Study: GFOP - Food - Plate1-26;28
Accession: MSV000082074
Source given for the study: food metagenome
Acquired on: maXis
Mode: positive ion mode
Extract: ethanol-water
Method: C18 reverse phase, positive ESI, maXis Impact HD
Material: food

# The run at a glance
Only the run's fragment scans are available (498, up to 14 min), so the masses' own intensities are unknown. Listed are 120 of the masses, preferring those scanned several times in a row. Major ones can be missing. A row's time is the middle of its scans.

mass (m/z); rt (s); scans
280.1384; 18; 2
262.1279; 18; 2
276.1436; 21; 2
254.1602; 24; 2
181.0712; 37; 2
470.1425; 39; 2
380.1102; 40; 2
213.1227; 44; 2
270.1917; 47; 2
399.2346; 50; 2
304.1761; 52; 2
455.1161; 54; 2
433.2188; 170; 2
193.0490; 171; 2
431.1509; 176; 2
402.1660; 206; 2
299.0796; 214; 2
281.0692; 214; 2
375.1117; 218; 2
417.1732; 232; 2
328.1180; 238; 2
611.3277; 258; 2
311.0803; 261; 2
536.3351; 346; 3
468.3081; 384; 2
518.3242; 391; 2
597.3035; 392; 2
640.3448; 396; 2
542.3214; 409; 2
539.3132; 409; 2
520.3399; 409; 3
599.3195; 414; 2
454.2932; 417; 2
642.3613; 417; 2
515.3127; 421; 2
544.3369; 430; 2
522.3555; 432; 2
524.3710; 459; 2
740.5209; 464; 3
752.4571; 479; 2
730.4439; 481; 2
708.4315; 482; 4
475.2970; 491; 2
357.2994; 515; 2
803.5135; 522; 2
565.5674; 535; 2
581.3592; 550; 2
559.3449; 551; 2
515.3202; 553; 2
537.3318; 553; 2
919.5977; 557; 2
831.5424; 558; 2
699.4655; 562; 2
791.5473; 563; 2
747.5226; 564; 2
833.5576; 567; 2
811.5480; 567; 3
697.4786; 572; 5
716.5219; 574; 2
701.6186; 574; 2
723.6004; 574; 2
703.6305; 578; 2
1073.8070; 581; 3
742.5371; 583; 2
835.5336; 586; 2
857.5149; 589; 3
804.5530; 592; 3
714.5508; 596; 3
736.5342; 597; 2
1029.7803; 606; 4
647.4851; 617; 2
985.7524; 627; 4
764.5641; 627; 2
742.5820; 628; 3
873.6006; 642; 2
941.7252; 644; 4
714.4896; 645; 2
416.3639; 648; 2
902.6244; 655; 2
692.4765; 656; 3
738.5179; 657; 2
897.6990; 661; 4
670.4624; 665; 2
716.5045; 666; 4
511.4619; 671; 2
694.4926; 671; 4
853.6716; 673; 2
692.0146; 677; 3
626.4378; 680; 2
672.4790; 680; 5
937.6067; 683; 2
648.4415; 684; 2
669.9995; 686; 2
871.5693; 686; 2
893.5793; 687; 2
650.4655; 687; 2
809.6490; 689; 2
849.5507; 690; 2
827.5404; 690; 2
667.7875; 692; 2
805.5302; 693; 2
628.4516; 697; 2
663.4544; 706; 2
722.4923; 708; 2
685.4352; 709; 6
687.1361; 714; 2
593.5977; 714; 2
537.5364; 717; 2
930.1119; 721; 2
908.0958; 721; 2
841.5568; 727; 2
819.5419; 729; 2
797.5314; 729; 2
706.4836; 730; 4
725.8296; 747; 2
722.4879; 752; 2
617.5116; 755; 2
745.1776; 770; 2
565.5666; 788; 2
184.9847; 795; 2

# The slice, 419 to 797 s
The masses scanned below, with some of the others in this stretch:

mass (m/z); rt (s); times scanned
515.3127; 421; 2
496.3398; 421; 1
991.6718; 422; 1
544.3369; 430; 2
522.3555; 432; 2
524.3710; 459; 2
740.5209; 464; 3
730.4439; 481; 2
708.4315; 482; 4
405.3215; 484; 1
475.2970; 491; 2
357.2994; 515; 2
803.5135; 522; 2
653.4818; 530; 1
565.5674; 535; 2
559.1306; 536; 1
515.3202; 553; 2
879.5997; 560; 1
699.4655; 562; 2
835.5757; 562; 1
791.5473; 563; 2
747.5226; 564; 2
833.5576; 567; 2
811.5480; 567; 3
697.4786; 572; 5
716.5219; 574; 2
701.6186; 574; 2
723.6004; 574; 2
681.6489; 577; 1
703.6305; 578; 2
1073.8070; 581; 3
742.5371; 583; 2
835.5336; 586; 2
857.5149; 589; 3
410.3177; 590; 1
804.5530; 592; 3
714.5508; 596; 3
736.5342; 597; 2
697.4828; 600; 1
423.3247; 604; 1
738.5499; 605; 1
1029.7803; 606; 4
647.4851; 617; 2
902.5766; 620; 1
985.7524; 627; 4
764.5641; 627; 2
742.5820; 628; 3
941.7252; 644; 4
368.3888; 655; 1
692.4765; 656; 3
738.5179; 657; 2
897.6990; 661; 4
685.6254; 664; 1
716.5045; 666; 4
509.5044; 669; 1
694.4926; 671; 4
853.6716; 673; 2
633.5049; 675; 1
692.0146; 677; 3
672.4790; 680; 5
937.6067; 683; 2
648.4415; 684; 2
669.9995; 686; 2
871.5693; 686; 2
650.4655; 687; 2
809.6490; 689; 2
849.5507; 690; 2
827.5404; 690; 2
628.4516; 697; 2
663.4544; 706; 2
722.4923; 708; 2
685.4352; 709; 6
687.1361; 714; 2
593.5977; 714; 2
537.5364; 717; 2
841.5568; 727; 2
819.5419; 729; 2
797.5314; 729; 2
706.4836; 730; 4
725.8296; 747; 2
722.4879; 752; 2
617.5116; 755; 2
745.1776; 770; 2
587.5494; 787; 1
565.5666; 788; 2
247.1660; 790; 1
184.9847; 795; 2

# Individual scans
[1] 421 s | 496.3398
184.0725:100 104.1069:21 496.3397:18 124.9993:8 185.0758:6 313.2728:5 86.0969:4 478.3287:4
[M+H]+ of LPC 16:0, C24H50NO7P (rule-based lipid annotation).
Fragment ions: 86.0969 C5H12N+; 104.1069 C5H14NO+; 124.9993 C2H6O4P+; 184.0725 C5H15NO4P+; 313.2728 C19H37O3+ loss of C5H14NO4P; 478.3287 C24H49NO6P+ loss of H2O; 496.3397 C24H51NO7P+ precursor

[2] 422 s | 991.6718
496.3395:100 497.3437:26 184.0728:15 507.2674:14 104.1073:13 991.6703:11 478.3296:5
Elutes with scan 1, and together they fit one molecule, C24H50NO7P, as [M+H]+ there and [2M+H]+ here. So this ion is probably C48H101N2O14P2+.
Fragment ions: 104.1073 C5H14NO+; 184.0728 C5H15NO4P+; 991.6703 C48H101N2O14P2+ precursor

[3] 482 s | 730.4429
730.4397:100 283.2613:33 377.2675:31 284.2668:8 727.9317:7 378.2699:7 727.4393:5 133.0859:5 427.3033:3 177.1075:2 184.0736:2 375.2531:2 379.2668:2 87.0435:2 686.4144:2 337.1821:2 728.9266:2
Low-mass fragments fit 133.0859 C6H13O3+, 87.0435 C4H7O2+.

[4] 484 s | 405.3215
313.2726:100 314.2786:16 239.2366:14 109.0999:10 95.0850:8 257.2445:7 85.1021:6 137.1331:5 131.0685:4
Tentative formulas, best first: C22H45O6+ 0.63; C23H41N4O2+ 0.17. Top candidate: [M+H]+ of C22H44O6. Assuming C22H45O6+: peaks explained: 313.2726 C19H37O3+, 239.2366 C16H31O+, 137.1331 C10H17+, 109.0999 C8H13+, 95.0850 C7H11+.

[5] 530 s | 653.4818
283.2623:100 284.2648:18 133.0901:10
[M+H]+ of C34H68O11; a weak lead is CCCCCCCCCCCCCCCC(=O)OCCOCCOCCOCCOCCOCCOCCOCCOCCO or something close to it. (p = 0.64).
Fragment ions: 283.2623 C18H35O2+

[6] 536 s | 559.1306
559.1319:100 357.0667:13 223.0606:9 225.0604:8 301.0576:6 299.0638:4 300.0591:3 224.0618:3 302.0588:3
Likely siloxane background ion. A better scan would help confirm this. (p = 0.93)

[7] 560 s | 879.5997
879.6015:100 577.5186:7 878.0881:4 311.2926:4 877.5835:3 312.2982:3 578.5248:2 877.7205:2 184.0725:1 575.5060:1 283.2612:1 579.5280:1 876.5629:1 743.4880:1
Best ion formula, uncertain: C44H88NaO15+. This ion alone may not settle the call.

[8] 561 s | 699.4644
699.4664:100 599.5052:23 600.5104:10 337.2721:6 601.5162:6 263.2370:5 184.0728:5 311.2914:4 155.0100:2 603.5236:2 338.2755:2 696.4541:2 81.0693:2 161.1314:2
Low-mass fragments fit 161.1314 C12H17+, 81.0693 C6H9+.

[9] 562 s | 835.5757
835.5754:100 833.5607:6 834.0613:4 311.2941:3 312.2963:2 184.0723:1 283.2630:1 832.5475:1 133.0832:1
Best ion formula, uncertain: C42H84NaO14+. This ion alone may not settle the call.

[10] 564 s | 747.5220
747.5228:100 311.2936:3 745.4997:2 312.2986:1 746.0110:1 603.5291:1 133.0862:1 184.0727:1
Best ion formula, uncertain: C38H76NaO12+. A better scan would help confirm this. (p = 0.70).
Possible structures for C38H76O12 [M+Na]+ (probability): CCCCCCCCCCCCCCCCCC(=O)OCCOCCOCCOCCOCCOCCOCCOCCOCCOCCO, p=0.26; something else, p=0.74
Fragment ions: 133.0862 C6H13O3+; 311.2936 C20H39O2+; 747.5228 C38H76NaO12+ precursor

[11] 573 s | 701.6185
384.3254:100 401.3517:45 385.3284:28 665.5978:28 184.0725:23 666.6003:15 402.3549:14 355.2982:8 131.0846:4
Best ion formula, uncertain: C44H81N2O4+. (p = 0.67). Likely class: Fatty Acyls.
Possible structures for C44H80N2O4 [M+H]+ (probability): CCCCCCC(O)CCCCCCCCCCC(=O)NCc1cccc(CNC(=O)CCCCCCCCCCC(O)CCCCCC)c1, p=0.28; CCCCCCC(O)CCCCCCCCCCC(=O)NCc1ccc(CNC(=O)CCCCCCCCCCC(O)CCCCCC)cc1, p=0.17; CCCCCCCC(O)CCCCCCCCCC(=O)NCc1cccc(CNC(=O)CCCCCCCCCC(O)CCCCCCC)c1, p=0.03; something else, p=0.52
Fragment ions: 131.0846 C10H11+; 355.2982 C25H39O+; 384.3254 C26H42NO+; 401.3517 C26H45N2O+; 665.5978 C44H77N2O2+ loss of 2 H2O

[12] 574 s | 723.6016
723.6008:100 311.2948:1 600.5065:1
Best ion formula, uncertain: C46H79N2O4+. A better scan would help confirm this. (p = 0.70).
Fragment ions: 311.2948 C20H39O2+; 600.5065 C39H68O4+•; 723.6008 C46H79N2O4+ precursor

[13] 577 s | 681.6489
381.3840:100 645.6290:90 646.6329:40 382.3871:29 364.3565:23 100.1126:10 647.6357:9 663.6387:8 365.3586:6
[M+H]+ of C42H84N2O4; a weak lead is CCCCCCC(O)CCCCCCCCCCC(=O)NCCCCCCNC(=O)CCCCCCCCCCC(O)CCCCCC or something close to it. (p = 0.51). Likely class: Fatty Acyls.
Fragment ions: 100.1126 C6H14N+; 364.3565 C24H46NO+; 381.3840 C24H49N2O+; 645.6290 C42H81N2O2+ loss of 2 H2O; 663.6387 C42H83N2O3+ loss of H2O

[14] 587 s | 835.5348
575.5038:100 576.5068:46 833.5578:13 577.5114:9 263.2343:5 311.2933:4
A weak lead: PI 34:2, C43H79O13P, [M+H]+. (p = 0.63).
Fragment ions: 311.2933 C20H39O2+; 575.5038 C37H67O4+

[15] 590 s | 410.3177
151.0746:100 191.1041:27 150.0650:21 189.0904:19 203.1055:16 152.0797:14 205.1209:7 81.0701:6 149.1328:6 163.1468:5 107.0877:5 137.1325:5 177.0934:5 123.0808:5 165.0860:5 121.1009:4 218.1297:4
Low-mass fragments fit 149.1328 C11H17+, 81.0701 C6H9+. Tentative formulas, best first: C24H45NO2P+ 0.08.

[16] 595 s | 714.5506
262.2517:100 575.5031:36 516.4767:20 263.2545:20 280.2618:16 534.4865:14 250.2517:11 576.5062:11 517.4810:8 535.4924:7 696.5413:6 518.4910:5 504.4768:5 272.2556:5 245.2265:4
A weak lead: HexCer 34:2;O3, C40H75NO9, [M+H]+. (p = 0.54).
Fragment ions: 245.2265 C18H29+; 250.2517 C17H32N+; 262.2517 C18H32N+; 280.2618 C18H34NO+; 504.4768 C33H62NO2+; 516.4767 C34H62NO2+ loss of C6H14O7; 518.4910 C34H64NO2+ loss of C6H12O7; 534.4865 C34H64NO3+ loss of C6H12O6; 575.5031 C37H67O4+ loss of C3H9NO5; 696.5413 C40H74NO8+ loss of H2O

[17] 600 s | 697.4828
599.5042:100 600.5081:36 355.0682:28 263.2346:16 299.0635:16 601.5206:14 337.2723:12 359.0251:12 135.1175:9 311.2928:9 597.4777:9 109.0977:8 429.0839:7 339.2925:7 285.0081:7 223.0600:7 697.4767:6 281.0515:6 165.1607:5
Likely formula C39H69O8P ([M+H]+, ion C39H70O8P+). (p = 0.96). Likely class: Glycerophospholipids.
Fragment ions: 223.0600 C11H11O5+; 311.2928 C20H39O2+; 337.2723 C21H37O3+; 599.5042 C39H67O4+ loss of H3PO4; 601.5206 C39H69O4+ loss of HO4P; 697.4767 C39H70O8P+ precursor

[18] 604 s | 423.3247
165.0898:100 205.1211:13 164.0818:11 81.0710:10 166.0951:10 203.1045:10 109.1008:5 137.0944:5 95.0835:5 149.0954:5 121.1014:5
Best ion formula, uncertain: C29H43O2+. A better scan would help confirm this. (p = 0.89).
Possible structures (probability): Vatiquinone, CC(C)=CCCC(C)=CCCC(C)=CCCC(C)(O)CCC1=C(C)C(=O)C(C)=C(C)C1=O as [M+H-H2O]+, p=0.26; CC(C)=CCCC(C)=CC=CC(C)=CCCC1(C)CCc2c(C)c(O)c(C)c(C)c2O1 as [M+H]+, p=0.08; something else, p=0.66
Fragment ions: 109.1008 C8H13+; 121.1014 C9H13+; 149.0954 C10H13O+; 164.0818 C10H12O2+•; 165.0898 C10H13O2+; 205.1211 C13H17O2+

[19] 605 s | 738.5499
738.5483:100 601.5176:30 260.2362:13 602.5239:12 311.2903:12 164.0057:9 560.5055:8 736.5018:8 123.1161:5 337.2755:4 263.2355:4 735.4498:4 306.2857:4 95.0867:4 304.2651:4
Probably HexCer 34:1;O3, C40H77NO9, as [M+Na]+. This ion alone may not settle the call. (p = 0.80).
Fragment ions: 123.1161 C9H15+; 260.2362 C18H30N+; 263.2355 C18H31O+; 337.2755 C24H35N+•; 738.5483 C40H77NNaO9+ precursor

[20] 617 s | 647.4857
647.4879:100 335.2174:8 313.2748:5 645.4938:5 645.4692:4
Best ion formula, uncertain: C37H68NaO7+.

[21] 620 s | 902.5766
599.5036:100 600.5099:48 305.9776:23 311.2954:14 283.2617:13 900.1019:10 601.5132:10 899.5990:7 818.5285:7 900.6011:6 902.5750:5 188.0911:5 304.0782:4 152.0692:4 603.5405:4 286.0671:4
Best ion formula, uncertain: C47H85NO13P+. (p = 0.68).
Fragment ions: 188.0911 C8H14NO4+; 283.2617 C18H35O2+; 286.0671 C8H17NO8P+; 304.0782 C8H19NO9P+; 599.5036 C39H67O4+; 818.5285 C46H77NO9P+; 902.5750 C47H85NO13P+ precursor

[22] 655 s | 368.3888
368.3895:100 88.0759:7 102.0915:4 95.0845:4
Best ion formula, uncertain: C24H50NO+. (p = 0.76).
Possible structures for C24H49NO [M+H]+ (probability): 4-icosylmorpholine, CCCCCCCCCCCCCCCCCCCCN1CCOCC1, p=0.35; N-docosylacetamide, CCCCCCCCCCCCCCCCCCCCCCNC(C)=O, p=0.04; something else, p=0.61
Fragment ions: 88.0759 C4H10NO+; 95.0845 C7H11+; 102.0915 C5H12NO+; 368.3895 C24H50NO+ precursor

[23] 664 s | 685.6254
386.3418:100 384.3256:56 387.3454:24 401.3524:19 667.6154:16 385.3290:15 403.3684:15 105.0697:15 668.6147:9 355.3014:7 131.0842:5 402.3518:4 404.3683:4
Best ion formula, uncertain: C44H81N2O3+. (p = 0.59).
Possible structures for C44H80N2O3 [M+H]+ (probability): CCCCCCCCCCCCCCCCCC(=O)NCc1cccc(CNC(=O)CCCCCCCCCCC(O)CCCCCC)c1, p=0.26; something else, p=0.74
Fragment ions: 105.0697 C8H9+; 384.3256 C26H42NO+; 386.3418 C26H44NO+; 401.3524 C26H45N2O+; 403.3684 C26H47N2O+; 667.6154 C44H79N2O2+ loss of H2O

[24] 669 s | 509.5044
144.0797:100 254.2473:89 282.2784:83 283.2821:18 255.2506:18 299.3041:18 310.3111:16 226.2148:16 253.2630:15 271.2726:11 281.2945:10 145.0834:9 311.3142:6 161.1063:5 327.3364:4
Likely formula C32H64N2O2 ([M+H]+, ion C32H65N2O2+). (p = 0.92). Likely class: Fatty Acyls.
Possible structures for C32H64N2O2 [M+H]+ (probability): N-[2-(tetradecanoylamino)ethyl]hexadecanamide, CCCCCCCCCCCCCCCC(=O)NCCNC(=O)CCCCCCCCCCCCC, p=0.50; something else, p=0.50
Fragment ions: 253.2630 C16H33N2+; 254.2473 C16H32NO+; 271.2726 C16H35N2O+; 281.2945 C18H37N2+; 282.2784 C18H36NO+; 299.3041 C18H39N2O+; 310.3111 C20H40NO+ loss of C12H25NO; 327.3364 C20H43N2O+ loss of C12H22O

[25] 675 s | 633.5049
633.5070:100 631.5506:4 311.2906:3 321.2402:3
Best ion formula, uncertain: C37H70NaO6+. A better scan would help confirm this.

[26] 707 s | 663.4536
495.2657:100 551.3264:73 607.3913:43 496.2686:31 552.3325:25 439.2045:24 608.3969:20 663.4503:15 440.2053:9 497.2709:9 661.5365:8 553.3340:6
Neutral formula C42H63O4P ([M+H]+); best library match Tris(2,4-di-tert-butylphenyl)phosphate, SMILES CC(C)(C)c1ccc(OP(=O)(Oc2ccc(C(C)(C)C)cc2C(C)(C)C)Oc2ccc(C(C)(C)C)cc2C(C)(C)C)c(C(C)(C)C)c1. No standard was run, so an isomer is possible. Compound class: Organic phosphoric acids and derivatives.
Fragment ions: 495.2657 C30H40O4P+ loss of C12H24; 551.3264 C34H48O4P+ loss of C8H16; 607.3913 C38H56O4P+ loss of C4H8; 663.4503 C42H64O4P+ precursor

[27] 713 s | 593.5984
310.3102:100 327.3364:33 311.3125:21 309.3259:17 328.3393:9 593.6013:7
[M+H]+ of C38H76N2O2; probably CCCCCCCCCCCCCCCCCC(=O)NCCNC(=O)CCCCCCCCCCCCCCCCC or a near isomer. (p = 0.75). Likely class: Fatty Acyls.
Fragment ions: 309.3259 C20H41N2+; 310.3102 C20H40NO+; 327.3364 C20H43N2O+; 593.6013 C38H77N2O2+ precursor

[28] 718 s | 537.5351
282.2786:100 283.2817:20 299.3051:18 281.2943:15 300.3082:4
[M+H]+ of C34H68N2O2; a weak lead is N-[2-(hexadecanoylamino)ethyl]hexadecanamide, CCCCCCCCCCCCCCCC(=O)NCCNC(=O)CCCCCCCCCCCCCCC or something close to it. (p = 0.68). Likely class: Fatty Acyls.
Fragment ions: 281.2943 C18H37N2+; 282.2786 C18H36NO+; 299.3051 C18H39N2O+

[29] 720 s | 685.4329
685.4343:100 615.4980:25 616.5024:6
This mass peaks at the same time as that of scan 26, and together they fit one molecule, C42H63O4P, as [M+H]+ there and [M+Na]+ here. So this ion is probably C42H63NaO4P+.

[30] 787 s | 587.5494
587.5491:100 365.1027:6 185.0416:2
Ion formula C36H72N2NaO2+; adduct and structure open. This ion alone may not settle the call.

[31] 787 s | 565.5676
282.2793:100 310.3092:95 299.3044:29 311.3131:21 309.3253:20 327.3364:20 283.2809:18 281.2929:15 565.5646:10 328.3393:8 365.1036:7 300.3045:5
[M+H]+ of C36H72N2O2; a weak lead is N-[2-(hexadecanoylamino)ethyl]octadecanamide, CCCCCCCCCCCCCCCCCC(=O)NCCNC(=O)CCCCCCCCCCCCCCC or something close to it. (p = 0.64).
Fragment ions: 282.2793 C18H36NO+; 299.3044 C18H39N2O+; 309.3253 C20H41N2+; 310.3092 C20H40NO+; 327.3364 C20H43N2O+; 565.5646 C36H73N2O2+ precursor

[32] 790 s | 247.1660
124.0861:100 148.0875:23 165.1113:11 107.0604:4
Best ion formula, uncertain: C12H19N6+. (p = 0.74).
Fragment ions: 107.0604 C6H7N2+ loss of C6H12N4; 124.0861 C6H10N3+ loss of C6H9N3; 148.0875 C8H10N3+ loss of C4H9N3

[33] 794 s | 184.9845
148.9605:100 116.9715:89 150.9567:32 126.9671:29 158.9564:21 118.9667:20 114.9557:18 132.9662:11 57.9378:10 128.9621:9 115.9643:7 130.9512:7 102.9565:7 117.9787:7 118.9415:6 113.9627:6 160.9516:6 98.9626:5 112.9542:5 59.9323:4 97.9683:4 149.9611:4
Likely inorganic or metal-containing ion. (p = 0.80)

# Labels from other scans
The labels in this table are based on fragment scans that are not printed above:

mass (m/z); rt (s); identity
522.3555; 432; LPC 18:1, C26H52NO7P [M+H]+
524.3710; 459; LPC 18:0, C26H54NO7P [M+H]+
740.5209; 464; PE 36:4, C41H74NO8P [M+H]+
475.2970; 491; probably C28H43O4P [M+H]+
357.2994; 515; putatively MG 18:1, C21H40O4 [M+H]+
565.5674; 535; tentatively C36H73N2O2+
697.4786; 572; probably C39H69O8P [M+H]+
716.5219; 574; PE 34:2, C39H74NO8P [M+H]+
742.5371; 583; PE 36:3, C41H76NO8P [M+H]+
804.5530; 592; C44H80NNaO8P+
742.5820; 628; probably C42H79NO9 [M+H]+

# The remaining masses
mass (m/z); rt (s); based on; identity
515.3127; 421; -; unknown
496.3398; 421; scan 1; LPC 16:0, C24H50NO7P [M+H]+
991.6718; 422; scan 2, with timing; probably [2M+H]+ of the molecule that gives 496.3398 (LPC 16:0)
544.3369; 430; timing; probably [M+Na]+ of the molecule that gives 522.3555 (LPC 18:1)
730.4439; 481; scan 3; unknown
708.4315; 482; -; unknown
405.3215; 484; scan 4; unknown
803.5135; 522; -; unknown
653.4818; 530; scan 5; tentatively CCCCCCCCCCCCCCCC(=O)OCCOCCOCCOCCOCCOCCOCCOCCOCCO or an isomer, C34H68O11 [M+H]+, usually a lab contaminant
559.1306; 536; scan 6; probably a siloxane background ion
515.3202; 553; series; likely a PEG-type polymer or detergent, in a series 44.026 Da apart in neutral mass
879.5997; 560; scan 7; tentatively C44H88NaO15+
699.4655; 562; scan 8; unknown
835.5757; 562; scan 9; tentatively C42H84NaO14+
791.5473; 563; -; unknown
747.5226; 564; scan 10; tentatively C38H76NaO12+
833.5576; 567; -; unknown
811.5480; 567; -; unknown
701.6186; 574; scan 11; tentatively C44H81N2O4+
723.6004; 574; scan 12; tentatively C46H79N2O4+
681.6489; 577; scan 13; tentatively CCCCCCC(O)CCCCCCCCCCC(=O)NCCCCCCNC(=O)CCCCCCCCCCC(O)CCCCCC or an isomer, C42H84N2O4 [M+H]+, usually a lab contaminant
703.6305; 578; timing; probably [M+Na]+ of the molecule that gives 681.6489 (C42H84N2O4), usually a lab contaminant
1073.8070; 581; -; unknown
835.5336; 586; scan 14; tentatively PI 34:2, C43H79O13P [M+H]+
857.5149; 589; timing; probably [M+Na]+ of the molecule that gives 835.5336 (tentatively PI 34:2)
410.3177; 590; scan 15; unknown
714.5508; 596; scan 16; tentatively HexCer 34:2;O3, C40H75NO9 [M+H]+
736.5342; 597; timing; probably [M+Na]+ of the molecule that gives 714.5508 (tentatively HexCer 34:2;O3)
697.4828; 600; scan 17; probably C39H69O8P [M+H]+
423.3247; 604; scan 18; tentatively C29H43O2+
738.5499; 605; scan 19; likely HexCer 34:1;O3, C40H77NO9 [M+Na]+
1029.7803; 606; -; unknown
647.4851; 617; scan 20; tentatively C37H68NaO7+
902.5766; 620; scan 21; tentatively C47H85NO13P+
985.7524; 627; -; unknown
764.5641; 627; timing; probably [M+Na]+ of the molecule that gives 742.5820 (C42H79NO9)
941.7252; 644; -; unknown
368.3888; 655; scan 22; tentatively C24H50NO+
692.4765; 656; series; likely a PEG-type polymer or detergent, in a series 44.026 Da apart in neutral mass
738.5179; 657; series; likely a PEG-type polymer or detergent, in a series 44.026 Da apart in neutral mass
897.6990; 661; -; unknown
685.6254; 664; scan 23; tentatively C44H81N2O3+
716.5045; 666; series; likely a PEG-type polymer or detergent, in a series 44.026 Da apart in neutral mass
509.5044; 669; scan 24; probably C32H64N2O2 [M+H]+
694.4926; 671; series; likely a PEG-type polymer or detergent, in a series 44.026 Da apart in neutral mass
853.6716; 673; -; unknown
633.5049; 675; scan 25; tentatively C37H70NaO6+
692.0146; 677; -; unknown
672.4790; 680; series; likely a PEG-type polymer or detergent, in a series 44.026 Da apart in neutral mass
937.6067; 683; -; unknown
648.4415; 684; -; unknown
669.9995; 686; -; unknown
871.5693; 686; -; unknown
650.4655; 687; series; likely a PEG-type polymer or detergent, in a series 44.026 Da apart in neutral mass
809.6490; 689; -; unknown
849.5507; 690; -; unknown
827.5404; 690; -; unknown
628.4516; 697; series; likely a PEG-type polymer or detergent, in a series 44.026 Da apart in neutral mass
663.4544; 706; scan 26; putatively Tris(2,4-di-tert-butylphenyl)phosphate, C42H63O4P [M+H]+, usually a lab contaminant
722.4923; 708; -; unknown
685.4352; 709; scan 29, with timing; probably [M+Na]+ of the molecule that gives 663.4544 (putatively Tris(2,4-di-tert-butylphenyl)phosphate), usually a lab contaminant
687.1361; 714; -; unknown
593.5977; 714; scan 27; likely CCCCCCCCCCCCCCCCCC(=O)NCCNC(=O)CCCCCCCCCCCCCCCCC or an isomer, C38H76N2O2 [M+H]+, usually a lab contaminant
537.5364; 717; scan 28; tentatively N-[2-(hexadecanoylamino)ethyl]hexadecanamide or an isomer, C34H68N2O2 [M+H]+, usually a lab contaminant
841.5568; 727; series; likely a PEG-type polymer or detergent, in a series 44.026 Da apart in neutral mass
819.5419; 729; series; likely a PEG-type polymer or detergent, in a series 44.026 Da apart in neutral mass
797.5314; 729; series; likely a PEG-type polymer or detergent, in a series 44.026 Da apart in neutral mass
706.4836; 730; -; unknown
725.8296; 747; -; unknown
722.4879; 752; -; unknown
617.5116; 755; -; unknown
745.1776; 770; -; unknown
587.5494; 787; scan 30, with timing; probably [M+Na]+ of the molecule that gives 565.5666 (tentatively N-[2-(hexadecanoylamino)ethyl]octadecanamide or an isomer), usually a lab contaminant
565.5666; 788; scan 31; tentatively N-[2-(hexadecanoylamino)ethyl]octadecanamide or an isomer, C36H72N2O2 [M+H]+, usually a lab contaminant
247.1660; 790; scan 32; tentatively C12H19N6+
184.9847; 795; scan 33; probably an inorganic or metal-containing ion

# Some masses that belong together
- At 421 s, 2 masses probably come from one molecule, LPC 16:0 (C24H50NO7P): 496.3398 [M+H]+ and 991.6718 [2M+H]+.
- At 432 s, 2 masses probably come from one molecule, LPC 18:1 (C26H52NO7P): 522.3555 [M+H]+ and 544.3369 [M+Na]+.
- At 577 s, 2 masses probably come from one molecule, tentatively CCCCCCC(O)CCCCCCCCCCC(=O)NCCCCCCNC(=O)CCCCCCCCCCC(O)CCCCCC or an isomer (C42H84N2O4), usually a lab contaminant: 681.6489 [M+H]+ and 703.6305 [M+Na]+.
- At 586 s, 2 masses probably come from one molecule, tentatively PI 34:2 (C43H79O13P): 835.5336 [M+H]+ and 857.5149 [M+Na]+.
- At 596 s, 2 masses probably come from one molecule, tentatively HexCer 34:2;O3 (C40H75NO9): 714.5508 [M+H]+ and 736.5342 [M+Na]+.
- At 628 s, 2 masses probably come from one molecule, C42H79NO9: 742.5820 [M+H]+ and 764.5641 [M+Na]+.
- At 706 s, 2 masses probably come from one molecule, putatively Tris(2,4-di-tert-butylphenyl)phosphate (C42H63O4P), usually a lab contaminant: 663.4544 [M+H]+ and 685.4352 [M+Na]+.
- At 788 s, 2 masses probably come from one molecule, tentatively N-[2-(hexadecanoylamino)ethyl]octadecanamide or an isomer (C36H72N2O2), usually a lab contaminant: 565.5666 [M+H]+ and 587.5494 [M+Na]+.